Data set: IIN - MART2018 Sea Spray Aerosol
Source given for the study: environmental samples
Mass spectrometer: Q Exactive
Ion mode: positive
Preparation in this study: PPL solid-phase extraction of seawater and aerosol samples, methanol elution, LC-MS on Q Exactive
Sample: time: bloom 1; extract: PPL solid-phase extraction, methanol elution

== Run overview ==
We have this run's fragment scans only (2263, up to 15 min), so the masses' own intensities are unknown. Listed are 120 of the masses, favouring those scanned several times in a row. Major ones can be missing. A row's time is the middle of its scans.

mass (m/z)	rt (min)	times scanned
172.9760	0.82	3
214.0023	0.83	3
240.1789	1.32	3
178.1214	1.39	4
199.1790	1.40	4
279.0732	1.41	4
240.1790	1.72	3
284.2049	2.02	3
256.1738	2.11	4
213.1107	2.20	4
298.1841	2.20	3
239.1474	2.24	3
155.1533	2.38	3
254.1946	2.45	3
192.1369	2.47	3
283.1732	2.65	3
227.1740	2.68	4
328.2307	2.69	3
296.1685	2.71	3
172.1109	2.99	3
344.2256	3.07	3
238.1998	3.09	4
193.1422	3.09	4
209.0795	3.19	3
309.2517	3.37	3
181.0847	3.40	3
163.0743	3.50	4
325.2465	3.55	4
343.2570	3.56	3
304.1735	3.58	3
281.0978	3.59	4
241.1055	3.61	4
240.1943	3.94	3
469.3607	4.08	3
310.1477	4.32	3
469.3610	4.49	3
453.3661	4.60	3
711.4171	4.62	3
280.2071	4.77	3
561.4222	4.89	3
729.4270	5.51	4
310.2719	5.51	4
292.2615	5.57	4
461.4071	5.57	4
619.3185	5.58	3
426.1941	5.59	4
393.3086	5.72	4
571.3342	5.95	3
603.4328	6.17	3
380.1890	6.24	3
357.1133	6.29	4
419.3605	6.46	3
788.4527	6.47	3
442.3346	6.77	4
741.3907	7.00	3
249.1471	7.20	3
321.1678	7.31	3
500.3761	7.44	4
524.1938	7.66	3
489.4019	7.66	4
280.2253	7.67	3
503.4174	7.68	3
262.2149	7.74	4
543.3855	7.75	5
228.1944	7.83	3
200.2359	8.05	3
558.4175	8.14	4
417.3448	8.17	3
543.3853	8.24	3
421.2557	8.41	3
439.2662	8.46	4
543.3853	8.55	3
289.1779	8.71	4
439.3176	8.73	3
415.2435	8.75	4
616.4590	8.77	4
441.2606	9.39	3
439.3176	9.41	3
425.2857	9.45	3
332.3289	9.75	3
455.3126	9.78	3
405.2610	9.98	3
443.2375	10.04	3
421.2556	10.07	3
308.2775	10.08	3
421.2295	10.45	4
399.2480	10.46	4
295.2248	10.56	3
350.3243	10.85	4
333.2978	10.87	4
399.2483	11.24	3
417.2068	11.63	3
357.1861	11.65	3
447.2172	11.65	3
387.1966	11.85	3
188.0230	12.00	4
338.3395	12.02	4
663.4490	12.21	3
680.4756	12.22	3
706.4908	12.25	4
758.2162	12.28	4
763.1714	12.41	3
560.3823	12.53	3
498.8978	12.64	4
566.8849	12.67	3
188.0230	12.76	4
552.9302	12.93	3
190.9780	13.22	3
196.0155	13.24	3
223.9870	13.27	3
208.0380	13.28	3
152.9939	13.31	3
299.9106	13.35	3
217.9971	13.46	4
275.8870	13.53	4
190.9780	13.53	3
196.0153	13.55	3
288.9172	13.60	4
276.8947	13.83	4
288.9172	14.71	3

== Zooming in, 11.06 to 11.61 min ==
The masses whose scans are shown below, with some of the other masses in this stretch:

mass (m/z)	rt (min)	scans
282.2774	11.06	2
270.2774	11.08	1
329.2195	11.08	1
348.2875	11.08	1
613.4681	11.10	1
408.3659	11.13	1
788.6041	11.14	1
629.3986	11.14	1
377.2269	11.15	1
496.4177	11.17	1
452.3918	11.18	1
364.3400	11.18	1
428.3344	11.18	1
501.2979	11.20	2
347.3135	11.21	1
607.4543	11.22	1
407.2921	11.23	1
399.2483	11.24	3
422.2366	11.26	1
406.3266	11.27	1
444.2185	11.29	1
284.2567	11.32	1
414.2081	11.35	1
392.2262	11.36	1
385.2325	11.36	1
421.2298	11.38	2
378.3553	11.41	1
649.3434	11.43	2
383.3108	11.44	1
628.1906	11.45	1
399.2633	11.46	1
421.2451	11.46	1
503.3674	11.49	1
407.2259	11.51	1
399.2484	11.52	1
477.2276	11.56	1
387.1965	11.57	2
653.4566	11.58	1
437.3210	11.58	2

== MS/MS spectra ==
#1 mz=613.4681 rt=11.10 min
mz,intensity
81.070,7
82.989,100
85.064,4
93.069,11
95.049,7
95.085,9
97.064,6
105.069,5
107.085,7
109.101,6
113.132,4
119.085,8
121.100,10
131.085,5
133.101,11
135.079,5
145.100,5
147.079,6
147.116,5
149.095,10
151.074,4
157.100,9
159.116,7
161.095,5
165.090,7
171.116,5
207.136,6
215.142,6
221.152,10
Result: Small ions: 165.090 C10H13O2+, 161.095 C11H13O+, 159.116 C12H15+, 157.100 C12H13+, 149.095 C10H13O+, 145.100 C11H13+, 135.079 C9H11O+, 133.101 C10H13+, 131.085 C10H11+, 121.100 C9H13+, 119.085 C9H11+, 109.101 C8H13+, 107.085 C8H11+, 105.069 C8H9+, 97.064 C6H9O+, 95.085 C7H11+, 95.049 C6H7O+, 93.069 C7H9+, 81.070 C6H9+.

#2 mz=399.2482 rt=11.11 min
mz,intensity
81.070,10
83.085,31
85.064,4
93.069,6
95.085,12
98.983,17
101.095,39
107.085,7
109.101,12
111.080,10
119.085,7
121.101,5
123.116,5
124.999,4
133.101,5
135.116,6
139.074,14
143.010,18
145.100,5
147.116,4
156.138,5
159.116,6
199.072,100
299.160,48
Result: [M+H]+ of C18H39O7P, probably Tri(butoxyethyl)phosphate, CCCCOCCOP(=O)(OCCOCCCC)OCCOCCCC. Confidence 0.71. Class: Organic phosphoric acids and derivatives.
Peak formulas, by exact mass: 81.070: C6H9+ | 83.085: C6H11+ | 85.064: C5H9O+ | 93.069: C7H9+ | 95.085: C7H11+ | 98.983: H4O4P+ | 101.095: C6H13O+ from *CCOCCCC | 107.085: C8H11+ | 109.101: C8H13+ | 111.080: C7H11O+ | 119.085: C9H11+ | 121.101: C9H13+ | 123.116: C9H15+ | 124.999: C2H6O4P+ | 133.101: C10H13+ | 135.116: C10H15+ | 139.074: C8H11O2+ | 143.010: C2H8O5P+ | 145.100: C11H13+ | 147.116: C11H15+ | 159.116: C12H15+ | 199.072: C6H16O5P+ | 299.160: C12H28O6P+ from *OP(=O)(OCCOCCCC)OCCOCCCC
Possible structures for C18H39O7P [M+H]+ (probability): 0.71 Tri(butoxyethyl)phosphate, CCCCOCCOP(=O)(OCCOCCCC)OCCOCCCC | 0.29 other

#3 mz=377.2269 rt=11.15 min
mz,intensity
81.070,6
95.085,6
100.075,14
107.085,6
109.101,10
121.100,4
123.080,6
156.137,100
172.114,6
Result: Small ions: 156.137 C9H18NO+, 123.080 C8H11O+, 109.101 C8H13+, 107.085 C8H11+, 100.075 C5H10NO+, 95.085 C7H11+, 81.070 C6H9+.

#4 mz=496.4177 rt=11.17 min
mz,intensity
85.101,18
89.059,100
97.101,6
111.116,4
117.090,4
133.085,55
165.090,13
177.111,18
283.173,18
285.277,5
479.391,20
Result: Tentatively 3,6,9,12,15,18-Hexaoxadotriacontan-1-ol, CCCCCCCCCCCCCCOCCOCCOCCOCCOCCOCCO or a related isomer (C26H54O7, [M+NH4]+). Confidence 0.58. Class: Organooxygen compounds.
Peak formulas, by exact mass: 85.101: C6H13+ | 97.101: C7H13+ | 111.116: C8H15+ | 117.090: C6H13O2+ | 165.090: C10H13O2+ | 283.173: C12H27O7+ | 479.391: C26H55O7+ (loss of NH3)

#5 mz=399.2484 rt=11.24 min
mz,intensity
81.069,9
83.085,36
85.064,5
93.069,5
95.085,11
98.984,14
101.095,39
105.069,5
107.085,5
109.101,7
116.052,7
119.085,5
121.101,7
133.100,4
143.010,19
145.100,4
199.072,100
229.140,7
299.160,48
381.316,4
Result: Level 3: C18H39O7P | [M+H]+ | Tri(butoxyethyl)phosphate or isomer | CCCCOCCOP(=O)(OCCOCCCC)OCCOCCCC. Class: Organic acids and derivatives / Organic phosphoric acids and derivatives.
Peak formulas, by exact mass: 83.085: C6H11+ | 98.984: H4O4P+ | 101.095: C6H13O+ | 143.010: C2H8O5P+ | 199.072: C6H16O5P+ | 299.160: C12H28O6P+

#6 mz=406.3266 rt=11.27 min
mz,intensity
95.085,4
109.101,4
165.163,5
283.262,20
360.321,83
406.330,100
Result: Losses from the precursor: CH2O2 to 360.321. Small ions: 165.163 C12H21+. Candidate ion formulas, none certain: C23H45NNaO3+, score 0.08.

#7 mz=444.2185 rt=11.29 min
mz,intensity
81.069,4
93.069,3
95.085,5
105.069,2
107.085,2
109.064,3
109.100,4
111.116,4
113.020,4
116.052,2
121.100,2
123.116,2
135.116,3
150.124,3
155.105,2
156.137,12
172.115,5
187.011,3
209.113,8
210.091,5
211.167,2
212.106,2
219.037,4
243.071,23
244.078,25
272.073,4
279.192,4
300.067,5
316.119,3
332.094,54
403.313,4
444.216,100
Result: Small ions: 156.137 C9H18NO+, 111.116 C8H15+, 109.100 C8H13+, 109.064 C7H9O+, 95.085 C7H11+, 93.069 C7H9+, 81.069 C6H9+.

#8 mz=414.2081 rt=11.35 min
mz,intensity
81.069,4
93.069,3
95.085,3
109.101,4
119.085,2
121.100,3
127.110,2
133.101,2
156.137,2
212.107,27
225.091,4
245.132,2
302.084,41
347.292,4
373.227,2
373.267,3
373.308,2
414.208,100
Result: Small ions: 156.137 C9H18NO+, 133.101 C10H13+, 121.100 C9H13+, 109.101 C8H13+, 95.085 C7H11+, 93.069 C7H9+, 81.069 C6H9+.

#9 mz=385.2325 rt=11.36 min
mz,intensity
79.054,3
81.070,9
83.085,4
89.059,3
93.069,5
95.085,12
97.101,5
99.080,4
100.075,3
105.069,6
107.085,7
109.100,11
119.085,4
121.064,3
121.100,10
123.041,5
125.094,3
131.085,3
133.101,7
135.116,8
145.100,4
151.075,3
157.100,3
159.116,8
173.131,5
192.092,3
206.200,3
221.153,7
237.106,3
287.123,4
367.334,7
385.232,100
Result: Tentative composition C22H34NaO4+. Confidence 0.83.
Peak formulas, by exact mass: 79.054: C6H7+ | 81.070: C6H9+ | 83.085: C6H11+ | 93.069: C7H9+ | 95.085: C7H11+ | 97.101: C7H13+ | 99.080: C6H11O+ | 105.069: C8H9+ | 107.085: C8H11+ | 109.100: C8H13+ | 119.085: C9H11+ | 121.064: C8H9O+ | 121.100: C9H13+ | 123.041: C5H8NaO2+ | 125.094: C8H13O+ | 131.085: C10H11+ | 133.101: C10H13+ | 135.116: C10H15+ | 145.100: C11H13+ | 151.075: C9H11O2+ | 157.100: C12H13+ | 159.116: C12H15+ | 173.131: C13H17+ | 192.092: C15H12+• | 221.153: C14H21O2+ | 287.123: C15H20NaO4+ (loss of C7H14) | 385.232: precursor

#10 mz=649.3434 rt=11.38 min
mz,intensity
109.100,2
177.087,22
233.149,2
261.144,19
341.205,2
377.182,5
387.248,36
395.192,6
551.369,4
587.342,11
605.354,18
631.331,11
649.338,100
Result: Losses from the precursor: CO2 to 605.354. Small ions: 109.100 C8H13+.

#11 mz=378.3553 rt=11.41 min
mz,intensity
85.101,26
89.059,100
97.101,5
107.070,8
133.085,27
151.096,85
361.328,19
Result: Tentatively 2-[2-(2-pentadecoxyethoxy)ethoxy]ethanol, CCCCCCCCCCCCCCCOCCOCCOCCO or a related isomer (C21H44O4, [M+NH4]+). Confidence 0.66. Class: Organooxygen compounds.
Peak formulas, by exact mass: 85.101: C6H13+ | 97.101: C7H13+ | 107.070: C4H11O3+ | 151.096: C6H15O4+ | 361.328: C21H45O4+ (loss of NH3)

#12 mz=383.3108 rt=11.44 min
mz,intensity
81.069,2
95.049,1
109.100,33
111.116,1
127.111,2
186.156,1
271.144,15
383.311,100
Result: Comes out with scan 11, and the two masses fit one molecule, C21H44O4, as [M+NH4]+ there and [M+Na]+ here. Tentatively 2-[2-(2-pentadecoxyethoxy)ethoxy]ethanol, CCCCCCCCCCCCCCCOCCOCCOCCO or a related isomer (C21H44O4, [M+Na]+). Confidence 0.60. Class: Organooxygen compounds. Another ion of the same compound would help confirm this.
Peak formulas, by exact mass: 81.069: C6H9+ | 95.049: C6H7O+ | 109.100: C8H13+ | 111.116: C8H15+ | 127.111: C8H15O+ | 383.311: precursor

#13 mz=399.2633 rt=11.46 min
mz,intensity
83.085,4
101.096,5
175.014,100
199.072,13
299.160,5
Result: Likely formula C22H39O4P ([M+H]+, ion C22H40O4P+). Confidence 0.98. Class: Organic phosphoric acids and derivatives.
Peak formulas, by exact mass: 83.085: C6H11+ | 101.096: C6H13O+ | 175.014: C6H8O4P+
Possible structures for C22H39O4P [M+H]+ (probability): 0.19 bis(2-ethylhexyl) phenyl phosphate, CCCCC(CC)COP(=O)(OCC(CC)CCCC)Oc1ccccc1 | 0.17 bis(6-methylheptyl) phenyl phosphate, CC(C)CCCCCOP(=O)(OCCCCCC(C)C)Oc1ccccc1 | 0.10 dioctyl phenyl phosphate, CCCCCCCCOP(=O)(OCCCCCCCC)Oc1ccccc1 | 0.04 hexadecyl phenyl hydrogen phosphate, CCCCCCCCCCCCCCCCOP(=O)(O)Oc1ccccc1 | 0.03 phenyl bis(2,4,4-trimethylpentan-2-yl) phosphate, CC(C)(C)CC(C)(C)OP(=O)(Oc1ccccc1)OC(C)(C)CC(C)(C)C | 0.47 other

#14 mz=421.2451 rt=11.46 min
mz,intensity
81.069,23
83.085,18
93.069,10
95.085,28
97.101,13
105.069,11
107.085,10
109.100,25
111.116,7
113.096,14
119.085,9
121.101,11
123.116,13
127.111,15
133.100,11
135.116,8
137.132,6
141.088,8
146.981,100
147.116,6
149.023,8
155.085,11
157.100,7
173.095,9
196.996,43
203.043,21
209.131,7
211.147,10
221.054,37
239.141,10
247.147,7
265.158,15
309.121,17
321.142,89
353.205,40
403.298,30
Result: Elutes with scan 13, and together they fit one molecule, C22H39O4P, as [M+H]+ there and [M+Na]+ here. The ion is then C22H39NaO4P+.
Peak formulas, by exact mass: 81.069: C6H9+ | 83.085: C6H11+ | 93.069: C7H9+ | 95.085: C7H11+ | 97.101: C7H13+ | 105.069: C8H9+ | 107.085: C8H11+ | 109.100: C8H13+ | 111.116: C8H15+ | 113.096: C7H13O+ | 119.085: C9H11+ | 121.101: C9H13+ | 123.116: C9H15+ | 127.111: C8H15O+ | 133.100: C10H13+ | 135.116: C10H15+ | 137.132: C10H17+ | 146.981: C2H5NaO4P+ | 147.116: C11H15+ | 155.085: C12H11+ | 157.100: C12H13+ | 173.095: C12H13O+ | 196.996: C6H7NaO4P+ | 203.043: C6H13NaO4P+ | 209.131: C16H17+ | 211.147: C16H19+ | 309.121: C14H23NaO4P+

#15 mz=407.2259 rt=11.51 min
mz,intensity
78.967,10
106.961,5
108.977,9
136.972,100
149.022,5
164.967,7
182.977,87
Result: Likely formula C20H38O4S2 ([M+H]+, ion C20H39O4S2+). Confidence 0.96.
Peak formulas, by exact mass: 78.967: CH3S2+ | 106.961: C2H3OS2+ | 108.977: C2H5OS2+ | 136.972: C3H5O2S2+ | 164.967: C4H5O3S2+ | 182.977: C4H7O4S2+

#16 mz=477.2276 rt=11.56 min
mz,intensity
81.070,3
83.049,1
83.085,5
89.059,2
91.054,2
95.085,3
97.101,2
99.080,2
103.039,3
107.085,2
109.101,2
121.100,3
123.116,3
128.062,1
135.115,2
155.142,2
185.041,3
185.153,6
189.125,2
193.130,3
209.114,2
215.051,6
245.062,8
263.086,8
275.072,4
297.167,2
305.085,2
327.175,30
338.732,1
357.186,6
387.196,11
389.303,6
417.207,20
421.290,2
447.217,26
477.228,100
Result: Tentative composition C20H38NaO11+. Confidence 0.66.
Peak formulas, by exact mass: 81.070: C6H9+ | 83.049: C5H7O+ | 83.085: C6H11+ | 89.059: C4H9O2+ | 91.054: C7H7+ | 95.085: C7H11+ | 97.101: C7H13+ | 99.080: C6H11O+ | 103.039: C4H7O3+ | 107.085: C8H11+ | 109.101: C8H13+ | 121.100: C9H13+ | 123.116: C9H15+ | 135.115: C10H15+ | 155.142: C10H19O+ | 185.041: C6H10NaO5+ | 185.153: C11H21O2+ | 189.125: C13H17O+ | 209.114: C10H18NaO3+ | 215.051: C7H12NaO6+ | 245.062: C8H14NaO7+ | 275.072: C9H16NaO8+ | 327.175: C15H28NaO6+ | 357.186: C16H30NaO7+ | 387.196: C17H32NaO8+ (loss of C3H6O3) | 417.207: C18H34NaO9+ (loss of C2H4O2) | 447.217: C19H36NaO10+ (loss of CH2O) | 477.228: precursor

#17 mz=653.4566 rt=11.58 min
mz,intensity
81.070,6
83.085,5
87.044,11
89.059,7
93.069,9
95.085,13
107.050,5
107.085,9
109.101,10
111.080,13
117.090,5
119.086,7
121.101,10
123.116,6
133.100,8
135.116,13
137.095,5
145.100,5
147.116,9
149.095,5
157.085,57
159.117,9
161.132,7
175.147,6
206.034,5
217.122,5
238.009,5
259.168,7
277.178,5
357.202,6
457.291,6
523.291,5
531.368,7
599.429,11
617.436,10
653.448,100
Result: Losses from the precursor: 2 H2O to 617.436. Small ions: 161.132 C12H17+, 157.085 C8H13O3+, 149.095 C10H13O+, 147.116 C11H15+, 135.116 C10H15+, 133.100 C10H13+, 123.116 C9H15+, 121.101 C9H13+, 117.090 C6H13O2+, 111.080 C7H11O+, 109.101 C8H13+, 107.085 C8H11+, 95.085 C7H11+, 93.069 C7H9+, 89.059 C4H9O2+, 87.044 C4H7O2+, 83.085 C6H11+.

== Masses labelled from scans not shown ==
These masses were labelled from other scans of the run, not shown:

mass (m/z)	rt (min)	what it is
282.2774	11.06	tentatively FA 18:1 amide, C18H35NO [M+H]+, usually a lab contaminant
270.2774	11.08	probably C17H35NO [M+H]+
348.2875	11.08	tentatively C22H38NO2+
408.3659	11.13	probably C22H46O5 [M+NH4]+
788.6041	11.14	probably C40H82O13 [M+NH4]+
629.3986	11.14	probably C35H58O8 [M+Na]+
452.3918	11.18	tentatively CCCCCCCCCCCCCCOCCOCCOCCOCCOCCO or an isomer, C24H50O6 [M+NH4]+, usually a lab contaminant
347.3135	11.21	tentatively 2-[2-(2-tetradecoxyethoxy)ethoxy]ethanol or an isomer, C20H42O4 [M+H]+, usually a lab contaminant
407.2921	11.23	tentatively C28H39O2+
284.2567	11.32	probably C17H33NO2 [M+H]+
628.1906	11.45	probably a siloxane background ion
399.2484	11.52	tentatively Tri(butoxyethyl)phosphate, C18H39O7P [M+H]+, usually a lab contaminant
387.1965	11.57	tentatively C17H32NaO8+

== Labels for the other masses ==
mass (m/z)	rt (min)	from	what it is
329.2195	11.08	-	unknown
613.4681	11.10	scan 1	unknown
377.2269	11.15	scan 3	unknown
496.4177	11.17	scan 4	tentatively 3,6,9,12,15,18-Hexaoxadotriacontan-1-ol or an isomer, C26H54O7 [M+NH4]+, usually a lab contaminant
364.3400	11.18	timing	probably [M+NH4]+ of the molecule that gives 347.3135 (tentatively 2-[2-(2-tetradecoxyethoxy)ethoxy]ethanol or an isomer), usually a lab contaminant
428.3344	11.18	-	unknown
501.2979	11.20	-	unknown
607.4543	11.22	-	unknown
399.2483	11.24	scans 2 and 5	likely Tri(butoxyethyl)phosphate, C18H39O7P [M+H]+, usually a lab contaminant
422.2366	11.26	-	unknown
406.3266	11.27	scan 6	unknown
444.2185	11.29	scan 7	unknown
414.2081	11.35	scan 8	unknown
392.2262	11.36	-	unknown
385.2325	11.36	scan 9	tentatively C22H34NaO4+
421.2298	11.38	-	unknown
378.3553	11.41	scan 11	tentatively 2-[2-(2-pentadecoxyethoxy)ethoxy]ethanol or an isomer, C21H44O4 [M+NH4]+, usually a lab contaminant
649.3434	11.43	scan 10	unknown
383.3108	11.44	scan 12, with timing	probably [M+Na]+ of the molecule that gives 378.3553 (tentatively 2-[2-(2-pentadecoxyethoxy)ethoxy]ethanol or an isomer), usually a lab contaminant
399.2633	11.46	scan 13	probably C22H39O4P [M+H]+
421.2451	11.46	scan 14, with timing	probably [M+Na]+ of the molecule that gives 399.2633 (C22H39O4P)
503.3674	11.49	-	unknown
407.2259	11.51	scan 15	probably C20H38O4S2 [M+H]+
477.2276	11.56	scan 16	tentatively C20H38NaO11+
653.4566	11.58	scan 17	unknown
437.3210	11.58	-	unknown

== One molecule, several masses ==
- At 11.21 min, 2 masses probably come from one molecule, tentatively 2-[2-(2-tetradecoxyethoxy)ethoxy]ethanol or an isomer (C20H42O4), usually a lab contaminant: 347.3135 [M+H]+ and 364.3400 [M+NH4]+.
- At 11.41 min, 2 masses probably come from one molecule, tentatively 2-[2-(2-pentadecoxyethoxy)ethoxy]ethanol or an isomer (C21H44O4), usually a lab contaminant: 378.3553 [M+NH4]+ and 383.3108 [M+Na]+.
- At 11.46 min, 2 masses probably come from one molecule, C22H39O4P: 399.2633 [M+H]+ and 421.2451 [M+Na]+.